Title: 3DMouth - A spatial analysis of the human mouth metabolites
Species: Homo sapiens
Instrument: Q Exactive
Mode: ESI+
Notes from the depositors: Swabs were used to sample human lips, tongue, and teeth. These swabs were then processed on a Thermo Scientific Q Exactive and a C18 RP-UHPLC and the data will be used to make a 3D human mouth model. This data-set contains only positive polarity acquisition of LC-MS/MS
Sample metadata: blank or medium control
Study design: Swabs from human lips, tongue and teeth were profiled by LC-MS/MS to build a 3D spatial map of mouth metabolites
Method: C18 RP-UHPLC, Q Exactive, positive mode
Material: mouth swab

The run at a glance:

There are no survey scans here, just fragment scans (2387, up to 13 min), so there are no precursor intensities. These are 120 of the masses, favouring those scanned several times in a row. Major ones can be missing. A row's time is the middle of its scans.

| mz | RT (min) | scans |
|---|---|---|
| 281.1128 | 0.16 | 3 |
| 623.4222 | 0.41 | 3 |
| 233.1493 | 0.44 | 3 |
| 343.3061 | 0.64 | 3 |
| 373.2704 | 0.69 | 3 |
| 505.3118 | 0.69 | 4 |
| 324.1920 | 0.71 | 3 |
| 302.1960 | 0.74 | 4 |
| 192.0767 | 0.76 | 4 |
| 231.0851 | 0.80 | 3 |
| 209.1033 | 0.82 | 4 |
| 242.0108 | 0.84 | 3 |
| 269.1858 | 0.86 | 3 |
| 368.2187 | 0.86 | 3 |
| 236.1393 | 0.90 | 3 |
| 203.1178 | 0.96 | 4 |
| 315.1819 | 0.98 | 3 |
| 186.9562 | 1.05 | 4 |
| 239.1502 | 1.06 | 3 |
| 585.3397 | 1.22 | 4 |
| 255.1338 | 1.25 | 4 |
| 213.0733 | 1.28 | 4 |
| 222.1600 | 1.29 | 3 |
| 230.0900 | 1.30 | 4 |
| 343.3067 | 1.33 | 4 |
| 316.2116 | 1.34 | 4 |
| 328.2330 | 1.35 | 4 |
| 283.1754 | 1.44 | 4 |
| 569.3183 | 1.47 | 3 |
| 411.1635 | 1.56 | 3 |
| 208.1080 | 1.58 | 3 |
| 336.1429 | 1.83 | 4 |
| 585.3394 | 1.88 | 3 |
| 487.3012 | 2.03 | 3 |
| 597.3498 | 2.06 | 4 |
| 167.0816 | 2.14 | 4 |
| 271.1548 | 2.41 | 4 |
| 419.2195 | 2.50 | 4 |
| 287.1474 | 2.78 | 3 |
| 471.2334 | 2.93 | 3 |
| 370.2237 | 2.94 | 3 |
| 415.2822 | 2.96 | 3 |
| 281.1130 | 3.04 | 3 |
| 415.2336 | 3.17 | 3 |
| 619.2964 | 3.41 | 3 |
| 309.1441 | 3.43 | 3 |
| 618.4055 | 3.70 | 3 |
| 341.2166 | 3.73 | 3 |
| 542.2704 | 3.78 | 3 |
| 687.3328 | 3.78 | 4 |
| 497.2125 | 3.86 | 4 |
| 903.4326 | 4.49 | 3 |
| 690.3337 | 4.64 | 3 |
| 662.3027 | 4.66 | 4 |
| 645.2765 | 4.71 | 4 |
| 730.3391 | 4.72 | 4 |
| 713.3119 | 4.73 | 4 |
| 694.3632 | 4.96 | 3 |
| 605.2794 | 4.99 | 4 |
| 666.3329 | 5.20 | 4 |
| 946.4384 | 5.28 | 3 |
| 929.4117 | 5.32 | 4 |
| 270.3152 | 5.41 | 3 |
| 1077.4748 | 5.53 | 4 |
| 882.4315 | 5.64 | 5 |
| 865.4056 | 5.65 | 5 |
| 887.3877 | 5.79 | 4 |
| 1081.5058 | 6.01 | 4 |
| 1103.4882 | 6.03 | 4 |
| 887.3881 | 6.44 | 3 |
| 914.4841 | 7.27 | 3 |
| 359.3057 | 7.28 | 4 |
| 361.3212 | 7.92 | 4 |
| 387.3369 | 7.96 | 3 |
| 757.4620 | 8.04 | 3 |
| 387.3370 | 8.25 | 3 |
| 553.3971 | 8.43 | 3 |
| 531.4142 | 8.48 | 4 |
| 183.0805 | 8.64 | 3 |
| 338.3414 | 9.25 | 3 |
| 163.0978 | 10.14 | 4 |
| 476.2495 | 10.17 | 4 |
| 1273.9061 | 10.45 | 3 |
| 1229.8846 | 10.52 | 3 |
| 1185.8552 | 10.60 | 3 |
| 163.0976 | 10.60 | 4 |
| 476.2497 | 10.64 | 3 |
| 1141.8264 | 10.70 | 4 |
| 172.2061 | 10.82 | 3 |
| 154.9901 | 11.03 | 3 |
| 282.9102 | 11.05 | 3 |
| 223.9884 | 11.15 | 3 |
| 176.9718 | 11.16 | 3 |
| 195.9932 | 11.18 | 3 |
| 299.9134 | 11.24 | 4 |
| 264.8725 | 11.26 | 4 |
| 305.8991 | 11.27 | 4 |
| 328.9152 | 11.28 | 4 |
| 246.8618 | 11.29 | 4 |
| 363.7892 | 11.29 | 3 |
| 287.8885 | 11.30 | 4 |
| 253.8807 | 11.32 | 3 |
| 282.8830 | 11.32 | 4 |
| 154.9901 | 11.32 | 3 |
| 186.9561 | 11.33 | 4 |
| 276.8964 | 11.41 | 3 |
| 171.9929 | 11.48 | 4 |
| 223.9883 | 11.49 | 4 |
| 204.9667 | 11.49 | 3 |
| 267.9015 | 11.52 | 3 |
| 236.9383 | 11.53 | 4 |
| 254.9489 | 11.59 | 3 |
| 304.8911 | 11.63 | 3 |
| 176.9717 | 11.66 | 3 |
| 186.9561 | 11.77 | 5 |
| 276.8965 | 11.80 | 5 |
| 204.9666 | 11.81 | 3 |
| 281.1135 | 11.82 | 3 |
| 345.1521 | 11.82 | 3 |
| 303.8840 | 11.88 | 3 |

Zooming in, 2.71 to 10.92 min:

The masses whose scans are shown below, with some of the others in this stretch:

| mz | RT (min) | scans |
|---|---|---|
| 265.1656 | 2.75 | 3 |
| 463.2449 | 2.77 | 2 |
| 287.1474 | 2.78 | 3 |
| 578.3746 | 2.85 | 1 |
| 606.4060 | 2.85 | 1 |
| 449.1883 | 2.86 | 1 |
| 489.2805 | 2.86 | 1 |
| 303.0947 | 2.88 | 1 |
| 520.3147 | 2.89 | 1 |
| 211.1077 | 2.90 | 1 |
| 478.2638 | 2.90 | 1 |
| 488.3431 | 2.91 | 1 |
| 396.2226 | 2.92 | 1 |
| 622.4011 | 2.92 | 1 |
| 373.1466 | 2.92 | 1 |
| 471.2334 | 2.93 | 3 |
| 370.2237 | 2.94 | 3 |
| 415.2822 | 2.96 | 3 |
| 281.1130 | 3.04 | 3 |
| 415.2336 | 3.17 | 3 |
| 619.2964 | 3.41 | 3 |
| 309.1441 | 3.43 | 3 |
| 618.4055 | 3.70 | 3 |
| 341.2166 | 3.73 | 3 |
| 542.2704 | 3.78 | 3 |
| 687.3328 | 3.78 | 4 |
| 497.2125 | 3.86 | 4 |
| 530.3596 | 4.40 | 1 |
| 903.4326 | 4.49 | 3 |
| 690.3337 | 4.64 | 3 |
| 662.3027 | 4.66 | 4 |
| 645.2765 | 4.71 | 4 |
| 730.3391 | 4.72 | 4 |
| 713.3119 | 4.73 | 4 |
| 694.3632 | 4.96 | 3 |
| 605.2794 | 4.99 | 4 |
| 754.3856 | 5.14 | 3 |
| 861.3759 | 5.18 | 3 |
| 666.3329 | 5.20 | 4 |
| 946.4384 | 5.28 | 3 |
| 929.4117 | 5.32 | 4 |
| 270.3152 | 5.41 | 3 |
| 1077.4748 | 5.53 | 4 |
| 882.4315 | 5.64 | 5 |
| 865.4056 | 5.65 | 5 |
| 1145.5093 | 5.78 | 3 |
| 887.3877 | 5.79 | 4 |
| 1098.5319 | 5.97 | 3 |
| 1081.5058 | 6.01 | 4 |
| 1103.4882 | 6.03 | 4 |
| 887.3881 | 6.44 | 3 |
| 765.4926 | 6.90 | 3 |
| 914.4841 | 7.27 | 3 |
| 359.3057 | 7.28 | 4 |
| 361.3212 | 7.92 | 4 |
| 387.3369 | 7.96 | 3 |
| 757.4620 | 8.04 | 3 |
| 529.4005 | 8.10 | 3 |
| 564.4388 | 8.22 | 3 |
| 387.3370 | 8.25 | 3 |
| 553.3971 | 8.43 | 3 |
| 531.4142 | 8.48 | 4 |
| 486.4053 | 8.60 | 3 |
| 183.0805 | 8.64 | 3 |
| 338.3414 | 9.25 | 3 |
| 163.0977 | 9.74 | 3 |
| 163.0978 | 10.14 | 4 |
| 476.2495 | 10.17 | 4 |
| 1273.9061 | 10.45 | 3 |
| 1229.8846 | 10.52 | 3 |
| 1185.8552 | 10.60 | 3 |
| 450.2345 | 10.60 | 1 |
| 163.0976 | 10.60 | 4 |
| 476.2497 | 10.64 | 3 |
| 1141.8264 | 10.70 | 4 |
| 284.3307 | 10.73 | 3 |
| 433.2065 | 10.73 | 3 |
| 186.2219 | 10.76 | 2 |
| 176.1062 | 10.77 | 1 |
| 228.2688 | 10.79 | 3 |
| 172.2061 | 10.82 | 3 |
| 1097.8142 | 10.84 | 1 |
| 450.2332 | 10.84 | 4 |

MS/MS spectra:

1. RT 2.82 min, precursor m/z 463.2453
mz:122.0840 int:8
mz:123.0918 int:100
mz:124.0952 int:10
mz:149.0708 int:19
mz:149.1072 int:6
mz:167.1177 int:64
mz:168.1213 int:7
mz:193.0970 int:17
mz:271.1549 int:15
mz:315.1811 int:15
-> C25H31N6O3+; most likely C25H30N6O3 as [M+H]+. No structure assigned. Class: Benzene and substituted derivatives.
Assigned peaks:
- m/z 123.0918 C7H11N2+
- m/z 149.0708 C8H9N2O+
- m/z 149.1072 C9H13N2+
- m/z 167.1177 C9H15N2O+
- m/z 193.0970 C10H13N2O2+
- m/z 315.1811 C17H23N4O2+

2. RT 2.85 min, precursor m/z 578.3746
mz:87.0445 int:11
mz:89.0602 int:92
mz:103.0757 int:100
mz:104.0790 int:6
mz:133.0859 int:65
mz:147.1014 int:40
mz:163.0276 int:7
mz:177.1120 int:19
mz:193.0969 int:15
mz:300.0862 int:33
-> [M+NH4]+ of C25H52O13; best candidate, uncertain: COCCOCCOCCOCCOCCOCCOCCOCCOCCOCCOCCOCCO. Class: Organooxygen compounds.
Chance of each structure for C25H52O13 [M+NH4]+:
- COCCOCCOCCOCCOCCOCCOCCOCCOCCOCCOCCOCCO: 0.70
- other: 0.30
Assigned peaks:
- m/z 87.0445 C4H7O2+
- m/z 89.0602 C4H9O2+
- m/z 103.0757 C5H11O2+
- m/z 133.0859 C6H13O3+
- m/z 147.1014 C7H15O3+
- m/z 177.1120 C8H17O4+

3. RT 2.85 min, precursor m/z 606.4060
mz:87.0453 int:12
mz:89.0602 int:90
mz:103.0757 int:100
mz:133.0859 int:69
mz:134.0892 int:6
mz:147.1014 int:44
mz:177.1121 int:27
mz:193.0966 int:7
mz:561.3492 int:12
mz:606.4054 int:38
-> C27H60NO13+; most likely C27H56O13 as [M+NH4]+. No structure assigned. Class: Organooxygen compounds.
Chance of each structure for C27H56O13 [M+NH4]+:
- CCOCCOCCOCCOCCOCCOCCOCCOCCOCCOCCOCCOCCOC: 0.40
- CCCOCCOCCOCCOCCOCCOCCOCCOCCOCCOCCOCCOCCO: 0.06
- other: 0.54
Assigned peaks:
- m/z 87.0453 C4H7O2+
- m/z 89.0602 C4H9O2+
- m/z 103.0757 C5H11O2+
- m/z 133.0859 C6H13O3+
- m/z 147.1014 C7H15O3+
- m/z 177.1121 C8H17O4+
- m/z 561.3492 C25H53O13+
- m/z 606.4054 C27H60NO13+ (precursor)

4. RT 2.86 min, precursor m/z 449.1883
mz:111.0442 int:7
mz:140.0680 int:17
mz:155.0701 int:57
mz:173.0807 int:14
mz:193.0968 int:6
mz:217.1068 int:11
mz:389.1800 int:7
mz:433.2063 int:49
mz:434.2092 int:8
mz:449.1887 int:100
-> C20H30N2NaO8+; most likely C20H30N2O8 as [M+Na]+. No structure assigned. This ion alone may not settle the call.
Assigned peaks:
- m/z 111.0442 C6H7O2+
- m/z 140.0680 C5H11NNaO2+
- m/z 449.1887 C20H30N2NaO8+ (precursor)

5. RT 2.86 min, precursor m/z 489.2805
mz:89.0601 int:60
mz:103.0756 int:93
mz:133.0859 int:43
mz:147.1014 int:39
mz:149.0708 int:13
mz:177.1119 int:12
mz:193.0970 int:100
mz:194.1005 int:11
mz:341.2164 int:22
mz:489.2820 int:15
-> C23H41N2O9+; most likely C23H40N2O9 as [M+H]+. No structure assigned.
Assigned peaks:
- m/z 89.0601 C4H9O2+
- m/z 103.0756 C5H11O2+
- m/z 133.0859 C6H13O3+
- m/z 147.1014 C7H15O3+
- m/z 149.0708 C8H9N2O+
- m/z 177.1119 C8H17O4+
- m/z 193.0970 C10H13N2O2+
- m/z 341.2164 C15H33O8+
- m/z 489.2820 C23H41N2O9+ (precursor)

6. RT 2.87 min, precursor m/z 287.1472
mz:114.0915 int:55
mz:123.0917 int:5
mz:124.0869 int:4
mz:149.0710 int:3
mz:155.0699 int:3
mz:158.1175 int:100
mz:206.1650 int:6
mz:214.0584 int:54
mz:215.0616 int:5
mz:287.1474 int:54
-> Tentative composition C13H20N4NaO2+. This ion alone may not settle the call.
Assigned peaks:
- m/z 114.0915 C6H12NO+
- m/z 123.0917 C7H11N2+
- m/z 158.1175 C8H16NO2+
- m/z 206.1650 C12H20N3+
- m/z 214.0584 C9H9N3NaO2+
- m/z 287.1474 C13H20N4NaO2+ (precursor)

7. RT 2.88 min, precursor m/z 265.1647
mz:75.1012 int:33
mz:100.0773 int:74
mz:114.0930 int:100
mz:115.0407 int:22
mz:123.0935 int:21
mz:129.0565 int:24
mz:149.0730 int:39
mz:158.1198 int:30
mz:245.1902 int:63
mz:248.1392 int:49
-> Precursor loses NH3 to 248.1392. Low-mass fragments fit 158.1198 C8H16NO2+, 123.0935 C7H11N2+.

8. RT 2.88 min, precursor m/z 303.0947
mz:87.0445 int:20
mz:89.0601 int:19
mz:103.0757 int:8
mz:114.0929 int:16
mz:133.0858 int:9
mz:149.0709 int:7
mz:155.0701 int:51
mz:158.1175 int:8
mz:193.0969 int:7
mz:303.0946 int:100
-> Low-mass fragments fit 89.0601 C4H9O2+, 87.0445 C4H7O2+. Possible markers: 89.0601 (polyethylene glycol unit). Formula candidates: C10H15N4O7+ 0.10.

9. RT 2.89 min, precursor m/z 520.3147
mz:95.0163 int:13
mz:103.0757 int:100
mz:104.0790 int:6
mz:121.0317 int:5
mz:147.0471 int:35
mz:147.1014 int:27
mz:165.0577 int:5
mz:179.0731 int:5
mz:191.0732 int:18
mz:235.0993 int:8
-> Tentative composition C22H50NO10S+.
Assigned peaks:
- m/z 95.0163 C2H7O2S+
- m/z 103.0757 C5H11O2+
- m/z 121.0317 C4H9O2S+
- m/z 147.0471 C6H11O2S+
- m/z 147.1014 C7H15O3+
- m/z 165.0577 C6H13O3S+
- m/z 179.0731 C7H15O3S+
- m/z 191.0732 C8H15O3S+

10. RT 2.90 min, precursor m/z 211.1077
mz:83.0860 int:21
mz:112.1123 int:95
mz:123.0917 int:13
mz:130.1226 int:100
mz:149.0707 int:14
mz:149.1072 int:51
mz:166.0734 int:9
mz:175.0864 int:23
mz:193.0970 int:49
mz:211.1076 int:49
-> C10H15N2O3+; most likely C10H14N2O3 as [M+H]+. No structure assigned.
Assigned peaks:
- m/z 83.0860 C6H11+
- m/z 112.1123 C7H14N+
- m/z 123.0917 C7H11N2+
- m/z 149.0707 C8H9N2O+
- m/z 149.1072 C9H13N2+
- m/z 175.0864 C10H11N2O+
- m/z 193.0970 C10H13N2O2+
- m/z 211.1076 C10H15N2O3+ (precursor)

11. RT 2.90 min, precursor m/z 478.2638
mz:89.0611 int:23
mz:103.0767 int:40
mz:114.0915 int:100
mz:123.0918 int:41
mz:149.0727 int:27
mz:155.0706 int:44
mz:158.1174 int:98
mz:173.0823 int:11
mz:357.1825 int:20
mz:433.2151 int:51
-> Tentative composition C20H41NNaO10+. This ion alone may not settle the call.
Assigned peaks:
- m/z 89.0611 C4H9O2+
- m/z 103.0767 C5H11O2+
- m/z 114.0915 C6H12NO+
- m/z 158.1174 C8H16NO2+

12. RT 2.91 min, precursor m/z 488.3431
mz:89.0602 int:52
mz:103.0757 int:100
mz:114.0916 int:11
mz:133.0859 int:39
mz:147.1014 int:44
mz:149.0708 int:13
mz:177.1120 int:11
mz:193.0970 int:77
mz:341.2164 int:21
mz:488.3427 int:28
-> Ion formula C22H50NO10+; adduct and structure open. Class: Organooxygen compounds. This scan alone may not settle the call.
Assigned peaks:
- m/z 89.0602 C4H9O2+
- m/z 103.0757 C5H11O2+
- m/z 133.0859 C6H13O3+
- m/z 147.1014 C7H15O3+
- m/z 177.1120 C8H17O4+
- m/z 341.2164 C15H33O8+
- m/z 488.3427 C22H50NO10+ (precursor)

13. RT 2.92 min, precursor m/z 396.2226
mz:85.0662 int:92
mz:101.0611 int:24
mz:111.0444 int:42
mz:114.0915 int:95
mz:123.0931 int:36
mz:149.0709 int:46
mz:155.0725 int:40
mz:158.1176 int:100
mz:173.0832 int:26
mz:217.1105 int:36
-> Low-mass fragments fit 123.0931 C7H11N2+.

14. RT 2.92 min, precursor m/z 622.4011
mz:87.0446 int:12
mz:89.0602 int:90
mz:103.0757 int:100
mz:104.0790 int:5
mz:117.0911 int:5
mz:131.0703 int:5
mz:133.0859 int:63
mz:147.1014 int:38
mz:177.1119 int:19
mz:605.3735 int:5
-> [M+NH4]+ of C27H56O14; best candidate, uncertain: COCCOCCOCCOCCOCCOCCOCCOCCOCCOCCOCCOCCOCCO. Class: Organooxygen compounds.
Chance of each structure for C27H56O14 [M+NH4]+:
- COCCOCCOCCOCCOCCOCCOCCOCCOCCOCCOCCOCCOCCO: 0.65
- other: 0.35
Assigned peaks:
- m/z 87.0446 C4H7O2+
- m/z 89.0602 C4H9O2+
- m/z 103.0757 C5H11O2+
- m/z 117.0911 C6H13O2+
- m/z 131.0703 C6H11O3+
- m/z 133.0859 C6H13O3+
- m/z 147.1014 C7H15O3+
- m/z 177.1119 C8H17O4+
- m/z 605.3735 C27H57O14+

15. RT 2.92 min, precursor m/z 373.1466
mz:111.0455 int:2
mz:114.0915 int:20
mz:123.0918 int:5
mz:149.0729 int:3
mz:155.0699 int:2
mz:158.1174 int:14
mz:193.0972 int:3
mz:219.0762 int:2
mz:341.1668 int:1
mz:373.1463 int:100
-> Unknown.

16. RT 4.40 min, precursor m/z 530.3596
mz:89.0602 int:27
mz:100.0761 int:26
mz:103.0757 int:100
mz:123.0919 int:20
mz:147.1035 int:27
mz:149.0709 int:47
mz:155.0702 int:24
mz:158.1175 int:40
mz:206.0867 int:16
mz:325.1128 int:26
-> Tentative composition C24H52NO11+. This scan alone may not settle the call.
Assigned peaks:
- m/z 89.0602 C4H9O2+
- m/z 103.0757 C5H11O2+
- m/z 147.1035 C7H15O3+
- m/z 158.1175 C8H16NO2+

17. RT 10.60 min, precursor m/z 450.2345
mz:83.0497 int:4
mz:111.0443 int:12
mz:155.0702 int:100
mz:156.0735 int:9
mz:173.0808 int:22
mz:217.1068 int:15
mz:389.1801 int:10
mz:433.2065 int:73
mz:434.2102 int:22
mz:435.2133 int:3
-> [M+NH4]+ of C20H32O10, probably 1,4,7,14,17,20-hexaoxacyclohexacosane-8,13,21,26-tetrone, O=C1CCCCC(=O)OCCOCCOC(=O)CCCCC(=O)OCCOCCO1. Class: Carboxylic acids and derivatives.
Chance of each structure for C20H32O10 [M+NH4]+:
- 1,4,7,14,17,20-hexaoxacyclohexacosane-8,13,21,26-tetrone, O=C1CCCCC(=O)OCCOCCOC(=O)CCCCC(=O)OCCOCCO1: 0.74
- other: 0.26
Assigned peaks:
- m/z 83.0497 C5H7O+
- m/z 111.0443 C6H7O2+
- m/z 217.1068 C10H17O5+
- m/z 389.1801 C18H29O9+
- m/z 433.2065 C20H33O10+

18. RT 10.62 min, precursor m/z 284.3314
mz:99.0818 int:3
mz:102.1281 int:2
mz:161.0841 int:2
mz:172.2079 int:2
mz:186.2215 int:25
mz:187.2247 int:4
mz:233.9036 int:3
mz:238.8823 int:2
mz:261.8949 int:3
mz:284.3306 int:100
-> Tentative composition C19H42N+. This scan alone may not settle the call.
Assigned peaks:
- m/z 102.1281 C6H16N+
- m/z 172.2079 C11H26N+
- m/z 186.2215 C12H28N+
- m/z 284.3306 C19H42N+ (precursor)

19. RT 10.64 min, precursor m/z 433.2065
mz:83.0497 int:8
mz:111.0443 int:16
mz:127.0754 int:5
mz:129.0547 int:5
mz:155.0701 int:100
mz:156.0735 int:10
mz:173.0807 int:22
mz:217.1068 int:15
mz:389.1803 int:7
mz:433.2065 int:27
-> [M+H]+ of C20H32O10; best candidate, uncertain: 1,4,7,14,17,20-hexaoxacyclohexacosane-8,13,21,26-tetrone, O=C1CCCCC(=O)OCCOCCOC(=O)CCCCC(=O)OCCOCCO1. Class: Carboxylic acids and derivatives.
Chance of each structure for C20H32O10 [M+H]+:
- 1,4,7,14,17,20-hexaoxacyclohexacosane-8,13,21,26-tetrone, O=C1CCCCC(=O)OCCOCCOC(=O)CCCCC(=O)OCCOCCO1: 0.67
- other: 0.33
Assigned peaks:
- m/z 83.0497 C5H7O+
- m/z 111.0443 C6H7O2+
- m/z 127.0754 C7H11O2+
- m/z 129.0547 C6H9O3+
- m/z 217.1068 C10H17O5+
- m/z 389.1803 C18H29O9+
- m/z 433.2065 C20H33O10+ (precursor)

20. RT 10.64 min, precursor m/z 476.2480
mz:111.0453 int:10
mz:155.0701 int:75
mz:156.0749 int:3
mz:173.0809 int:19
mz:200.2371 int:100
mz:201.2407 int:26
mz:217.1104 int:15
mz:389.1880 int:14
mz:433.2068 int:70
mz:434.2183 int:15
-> Formula candidates: C22H38NO10+ 0.33.

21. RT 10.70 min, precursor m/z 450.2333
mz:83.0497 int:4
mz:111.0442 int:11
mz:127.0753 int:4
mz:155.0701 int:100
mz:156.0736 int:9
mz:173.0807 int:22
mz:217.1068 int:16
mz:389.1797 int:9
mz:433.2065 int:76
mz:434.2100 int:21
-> [M+NH4]+ of C20H32O10, probably 1,4,7,14,17,20-hexaoxacyclohexacosane-8,13,21,26-tetrone, O=C1CCCCC(=O)OCCOCCOC(=O)CCCCC(=O)OCCOCCO1.
Chance of each structure for C20H32O10 [M+NH4]+:
- 1,4,7,14,17,20-hexaoxacyclohexacosane-8,13,21,26-tetrone, O=C1CCCCC(=O)OCCOCCOC(=O)CCCCC(=O)OCCOCCO1: 0.74
- other: 0.26
Assigned peaks:
- m/z 83.0497 C5H7O+
- m/z 111.0442 C6H7O2+
- m/z 217.1068 C10H17O5+
- m/z 389.1797 C18H29O9+
- m/z 433.2065 C20H33O10+

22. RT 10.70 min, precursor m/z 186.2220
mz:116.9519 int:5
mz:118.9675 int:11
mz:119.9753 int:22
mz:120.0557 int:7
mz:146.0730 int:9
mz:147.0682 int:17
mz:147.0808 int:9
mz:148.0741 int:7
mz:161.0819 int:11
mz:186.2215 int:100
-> Tentative composition C12H28N+. May be an in-source fragment.

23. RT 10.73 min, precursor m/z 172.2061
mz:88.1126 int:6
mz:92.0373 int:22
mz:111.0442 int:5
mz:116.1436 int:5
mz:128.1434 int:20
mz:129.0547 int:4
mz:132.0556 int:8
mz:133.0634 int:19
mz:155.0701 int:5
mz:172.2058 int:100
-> Tentative composition C11H26N+. This scan alone may not settle the call.

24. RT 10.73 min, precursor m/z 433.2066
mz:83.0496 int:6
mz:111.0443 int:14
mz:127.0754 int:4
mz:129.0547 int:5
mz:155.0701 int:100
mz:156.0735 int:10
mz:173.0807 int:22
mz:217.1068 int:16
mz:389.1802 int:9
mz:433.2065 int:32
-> [M+H]+ of C20H32O10; best candidate, uncertain: 1,4,7,14,17,20-hexaoxacyclohexacosane-8,13,21,26-tetrone, O=C1CCCCC(=O)OCCOCCOC(=O)CCCCC(=O)OCCOCCO1.
Chance of each structure for C20H32O10 [M+H]+:
- 1,4,7,14,17,20-hexaoxacyclohexacosane-8,13,21,26-tetrone, O=C1CCCCC(=O)OCCOCCOC(=O)CCCCC(=O)OCCOCCO1: 0.67
- other: 0.33
Assigned peaks:
- m/z 83.0496 C5H7O+
- m/z 111.0443 C6H7O2+
- m/z 127.0754 C7H11O2+
- m/z 129.0547 C6H9O3+
- m/z 217.1068 C10H17O5+
- m/z 389.1802 C18H29O9+
- m/z 433.2065 C20H33O10+ (precursor)

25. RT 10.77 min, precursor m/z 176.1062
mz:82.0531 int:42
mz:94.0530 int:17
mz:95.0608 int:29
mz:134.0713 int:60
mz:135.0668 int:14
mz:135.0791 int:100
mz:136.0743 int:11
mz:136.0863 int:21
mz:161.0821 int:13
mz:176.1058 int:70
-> Tentative composition C11H14NO+. This scan alone may not settle the call.
Assigned peaks:
- m/z 135.0791 C9H11O+
- m/z 176.1058 C11H14NO+ (precursor)

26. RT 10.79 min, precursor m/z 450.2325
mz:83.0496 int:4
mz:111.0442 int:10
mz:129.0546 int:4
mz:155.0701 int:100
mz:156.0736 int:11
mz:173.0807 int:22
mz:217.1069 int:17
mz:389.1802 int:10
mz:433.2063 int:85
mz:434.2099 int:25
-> [M+NH4]+ of C20H32O10, probably 1,4,7,14,17,20-hexaoxacyclohexacosane-8,13,21,26-tetrone, O=C1CCCCC(=O)OCCOCCOC(=O)CCCCC(=O)OCCOCCO1. Class: Carboxylic acids and derivatives.
Chance of each structure for C20H32O10 [M+NH4]+:
- 1,4,7,14,17,20-hexaoxacyclohexacosane-8,13,21,26-tetrone, O=C1CCCCC(=O)OCCOCCOC(=O)CCCCC(=O)OCCOCCO1: 0.74
- other: 0.26
Assigned peaks:
- m/z 83.0496 C5H7O+
- m/z 111.0442 C6H7O2+
- m/z 129.0546 C6H9O3+
- m/z 217.1069 C10H17O5+
- m/z 389.1802 C18H29O9+
- m/z 433.2063 C20H33O10+

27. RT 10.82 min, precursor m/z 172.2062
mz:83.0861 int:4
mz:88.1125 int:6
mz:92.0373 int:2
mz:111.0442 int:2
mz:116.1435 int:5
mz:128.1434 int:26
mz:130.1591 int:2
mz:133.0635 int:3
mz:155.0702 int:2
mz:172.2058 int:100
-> C11H26N+; most likely C11H25N as [M+H]+. No structure assigned. Class: Organonitrogen compounds.
Assigned peaks:
- m/z 83.0861 C6H11+
- m/z 88.1125 C5H14N+
- m/z 116.1435 C7H18N+
- m/z 128.1434 C8H18N+
- m/z 130.1591 C8H20N+
- m/z 172.2058 C11H26N+ (precursor)

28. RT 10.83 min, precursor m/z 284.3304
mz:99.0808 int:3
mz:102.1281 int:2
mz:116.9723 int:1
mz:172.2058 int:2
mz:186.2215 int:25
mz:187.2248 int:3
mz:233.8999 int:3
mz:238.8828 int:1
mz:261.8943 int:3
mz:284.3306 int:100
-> Tentative composition C19H42N+. This scan alone may not settle the call.
Assigned peaks:
- m/z 102.1281 C6H16N+
- m/z 172.2058 C11H26N+
- m/z 186.2215 C12H28N+
- m/z 284.3306 C19H42N+ (precursor)

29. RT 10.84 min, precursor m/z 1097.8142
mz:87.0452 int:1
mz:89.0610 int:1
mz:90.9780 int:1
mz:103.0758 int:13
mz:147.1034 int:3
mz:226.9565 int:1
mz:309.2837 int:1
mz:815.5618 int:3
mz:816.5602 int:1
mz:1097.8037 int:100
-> Low-mass fragments fit 89.0610 C4H9O2+, 87.0452 C4H7O2+.

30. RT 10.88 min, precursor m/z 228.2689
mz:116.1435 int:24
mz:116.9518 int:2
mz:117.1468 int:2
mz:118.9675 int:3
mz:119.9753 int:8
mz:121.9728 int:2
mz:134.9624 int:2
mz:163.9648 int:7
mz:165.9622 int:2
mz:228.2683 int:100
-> Ion formula C15H34N+; adduct and structure open. This scan alone may not settle the call.
Assigned peaks:
- m/z 116.1435 C7H18N+
- m/z 228.2683 C15H34N+ (precursor)

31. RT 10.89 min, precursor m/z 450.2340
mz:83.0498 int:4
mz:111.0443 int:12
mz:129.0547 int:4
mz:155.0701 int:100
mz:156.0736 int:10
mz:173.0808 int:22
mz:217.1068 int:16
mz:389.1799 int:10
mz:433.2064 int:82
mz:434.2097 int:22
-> [M+NH4]+ of C20H32O10, probably 1,4,7,14,17,20-hexaoxacyclohexacosane-8,13,21,26-tetrone, O=C1CCCCC(=O)OCCOCCOC(=O)CCCCC(=O)OCCOCCO1. Class: Carboxylic acids and derivatives.
Chance of each structure for C20H32O10 [M+NH4]+:
- 1,4,7,14,17,20-hexaoxacyclohexacosane-8,13,21,26-tetrone, O=C1CCCCC(=O)OCCOCCOC(=O)CCCCC(=O)OCCOCCO1: 0.74
- other: 0.26
Assigned peaks:
- m/z 83.0498 C5H7O+
- m/z 111.0443 C6H7O2+
- m/z 129.0547 C6H9O3+
- m/z 217.1068 C10H17O5+
- m/z 389.1799 C18H29O9+
- m/z 433.2064 C20H33O10+

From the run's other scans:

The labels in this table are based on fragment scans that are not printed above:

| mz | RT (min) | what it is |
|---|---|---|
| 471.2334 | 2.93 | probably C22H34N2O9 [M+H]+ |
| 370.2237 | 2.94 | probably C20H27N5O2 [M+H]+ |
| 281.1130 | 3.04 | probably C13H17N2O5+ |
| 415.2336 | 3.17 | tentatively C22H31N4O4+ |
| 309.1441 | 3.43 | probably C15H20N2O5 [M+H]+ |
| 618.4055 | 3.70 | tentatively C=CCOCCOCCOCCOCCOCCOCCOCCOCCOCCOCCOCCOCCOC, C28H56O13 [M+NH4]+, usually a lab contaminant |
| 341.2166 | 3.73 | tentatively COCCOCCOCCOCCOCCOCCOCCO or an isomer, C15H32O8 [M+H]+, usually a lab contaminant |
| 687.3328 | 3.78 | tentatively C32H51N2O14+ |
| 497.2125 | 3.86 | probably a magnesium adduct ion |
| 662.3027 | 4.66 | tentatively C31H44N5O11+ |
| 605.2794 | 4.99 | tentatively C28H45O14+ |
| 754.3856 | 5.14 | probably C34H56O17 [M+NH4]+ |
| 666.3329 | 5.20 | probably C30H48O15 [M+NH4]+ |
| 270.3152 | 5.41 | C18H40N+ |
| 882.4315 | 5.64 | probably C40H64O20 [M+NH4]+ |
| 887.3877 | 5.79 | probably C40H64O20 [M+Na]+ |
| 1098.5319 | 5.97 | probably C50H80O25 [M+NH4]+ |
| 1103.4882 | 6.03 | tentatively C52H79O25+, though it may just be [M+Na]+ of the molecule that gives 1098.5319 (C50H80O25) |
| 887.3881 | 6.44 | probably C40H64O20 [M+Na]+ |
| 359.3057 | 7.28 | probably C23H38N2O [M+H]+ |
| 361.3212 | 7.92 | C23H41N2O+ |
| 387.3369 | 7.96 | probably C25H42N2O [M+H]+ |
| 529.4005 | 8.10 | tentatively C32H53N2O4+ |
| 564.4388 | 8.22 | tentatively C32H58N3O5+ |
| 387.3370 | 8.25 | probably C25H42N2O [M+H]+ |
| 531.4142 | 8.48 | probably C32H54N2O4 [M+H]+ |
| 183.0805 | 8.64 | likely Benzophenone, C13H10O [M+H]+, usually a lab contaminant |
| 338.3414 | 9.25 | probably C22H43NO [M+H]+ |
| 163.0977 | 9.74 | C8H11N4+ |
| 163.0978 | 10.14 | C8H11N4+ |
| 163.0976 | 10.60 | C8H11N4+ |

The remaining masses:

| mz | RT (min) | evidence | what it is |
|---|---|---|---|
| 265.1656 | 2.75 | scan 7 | unlabelled |
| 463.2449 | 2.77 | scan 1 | probably C25H30N6O3 [M+H]+ |
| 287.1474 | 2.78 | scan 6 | tentatively C13H20N4NaO2+ |
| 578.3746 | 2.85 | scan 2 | tentatively COCCOCCOCCOCCOCCOCCOCCOCCOCCOCCOCCOCCO, C25H52O13 [M+NH4]+, usually a lab contaminant |
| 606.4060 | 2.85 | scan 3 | probably C27H56O13 [M+NH4]+, in a PEG-type series, so probably a contaminant |
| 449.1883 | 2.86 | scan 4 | probably C20H30N2O8 [M+Na]+ |
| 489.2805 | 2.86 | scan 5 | probably C23H40N2O9 [M+H]+ |
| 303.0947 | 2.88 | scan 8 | unlabelled |
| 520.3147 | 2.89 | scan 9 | tentatively C22H50NO10S+, in a PEG-type series, so probably a contaminant |
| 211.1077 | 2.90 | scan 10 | probably C10H14N2O3 [M+H]+ |
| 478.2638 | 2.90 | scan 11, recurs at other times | tentatively C20H41NNaO10+ (perhaps background, or a peak's tail) |
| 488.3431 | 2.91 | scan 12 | probably C22H50NO10+, in a PEG-type series, so probably a contaminant |
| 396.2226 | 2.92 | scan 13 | unlabelled |
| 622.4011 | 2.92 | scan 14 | tentatively COCCOCCOCCOCCOCCOCCOCCOCCOCCOCCOCCOCCOCCO, C27H56O14 [M+NH4]+, usually a lab contaminant |
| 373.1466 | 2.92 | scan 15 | unlabelled |
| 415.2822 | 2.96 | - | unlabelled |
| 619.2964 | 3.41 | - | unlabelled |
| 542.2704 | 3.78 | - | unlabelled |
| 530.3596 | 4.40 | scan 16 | tentatively C24H52NO11+ |
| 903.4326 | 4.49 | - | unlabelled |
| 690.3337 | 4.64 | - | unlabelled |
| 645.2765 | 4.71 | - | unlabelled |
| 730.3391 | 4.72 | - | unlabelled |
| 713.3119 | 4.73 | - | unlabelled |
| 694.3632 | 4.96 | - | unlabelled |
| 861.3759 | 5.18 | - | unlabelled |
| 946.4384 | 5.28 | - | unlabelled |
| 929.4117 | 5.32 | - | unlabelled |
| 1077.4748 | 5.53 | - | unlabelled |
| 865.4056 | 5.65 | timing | probably [M+H]+ of the molecule that gives 882.4315 (C40H64O20) |
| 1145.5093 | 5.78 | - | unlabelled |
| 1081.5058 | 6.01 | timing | probably [M+H]+ of the molecule that gives 1098.5319 (C50H80O25) |
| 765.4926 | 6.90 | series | likely an ethoxylated polymer, one of a series 44.026 Da apart in neutral mass |
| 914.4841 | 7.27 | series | likely an ethoxylated polymer, one of a series 44.026 Da apart in neutral mass |
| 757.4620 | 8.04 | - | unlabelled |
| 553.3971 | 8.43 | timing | probably [M+Na]+ of the molecule that gives 531.4142 (C32H54N2O4) |
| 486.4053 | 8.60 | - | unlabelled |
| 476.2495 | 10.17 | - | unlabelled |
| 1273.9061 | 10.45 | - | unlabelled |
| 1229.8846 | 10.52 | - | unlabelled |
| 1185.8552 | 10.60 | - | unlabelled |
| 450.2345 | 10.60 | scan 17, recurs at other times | likely 1,4,7,14,17,20-hexaoxacyclohexacosane-8,13,21,26-tetrone, C20H32O10 [M+NH4]+, usually a lab contaminant (perhaps background, or a peak's tail) |
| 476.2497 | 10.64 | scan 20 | unlabelled |
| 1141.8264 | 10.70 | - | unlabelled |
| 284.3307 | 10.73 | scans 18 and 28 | tentatively C19H42N+ |
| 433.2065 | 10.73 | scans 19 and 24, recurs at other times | tentatively 1,4,7,14,17,20-hexaoxacyclohexacosane-8,13,21,26-tetrone, C20H32O10 [M+H]+, usually a lab contaminant (perhaps background, or a peak's tail) |
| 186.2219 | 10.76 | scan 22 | tentatively C12H28N+ |
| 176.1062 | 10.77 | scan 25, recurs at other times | tentatively C11H14NO+ (perhaps background, or a peak's tail) |
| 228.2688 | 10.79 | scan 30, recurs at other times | probably C15H34N+ (perhaps background, or a peak's tail) |
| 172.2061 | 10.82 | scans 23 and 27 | probably C11H25N [M+H]+ |
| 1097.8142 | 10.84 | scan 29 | unlabelled |
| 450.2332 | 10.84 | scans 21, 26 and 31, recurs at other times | likely 1,4,7,14,17,20-hexaoxacyclohexacosane-8,13,21,26-tetrone, C20H32O10 [M+NH4]+, usually a lab contaminant (perhaps background, or a peak's tail) |

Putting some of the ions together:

- At 5.64 min, 2 masses probably come from one molecule, C40H64O20: 882.4315 [M+NH4]+ and 865.4056 [M+H]+.
- At 5.97 min, 2 masses probably come from one molecule, C50H80O25: 1098.5319 [M+NH4]+ and 1081.5058 [M+H]+.
- At 8.48 min, 2 masses probably come from one molecule, C32H54N2O4: 531.4142 [M+H]+ and 553.3971 [M+Na]+.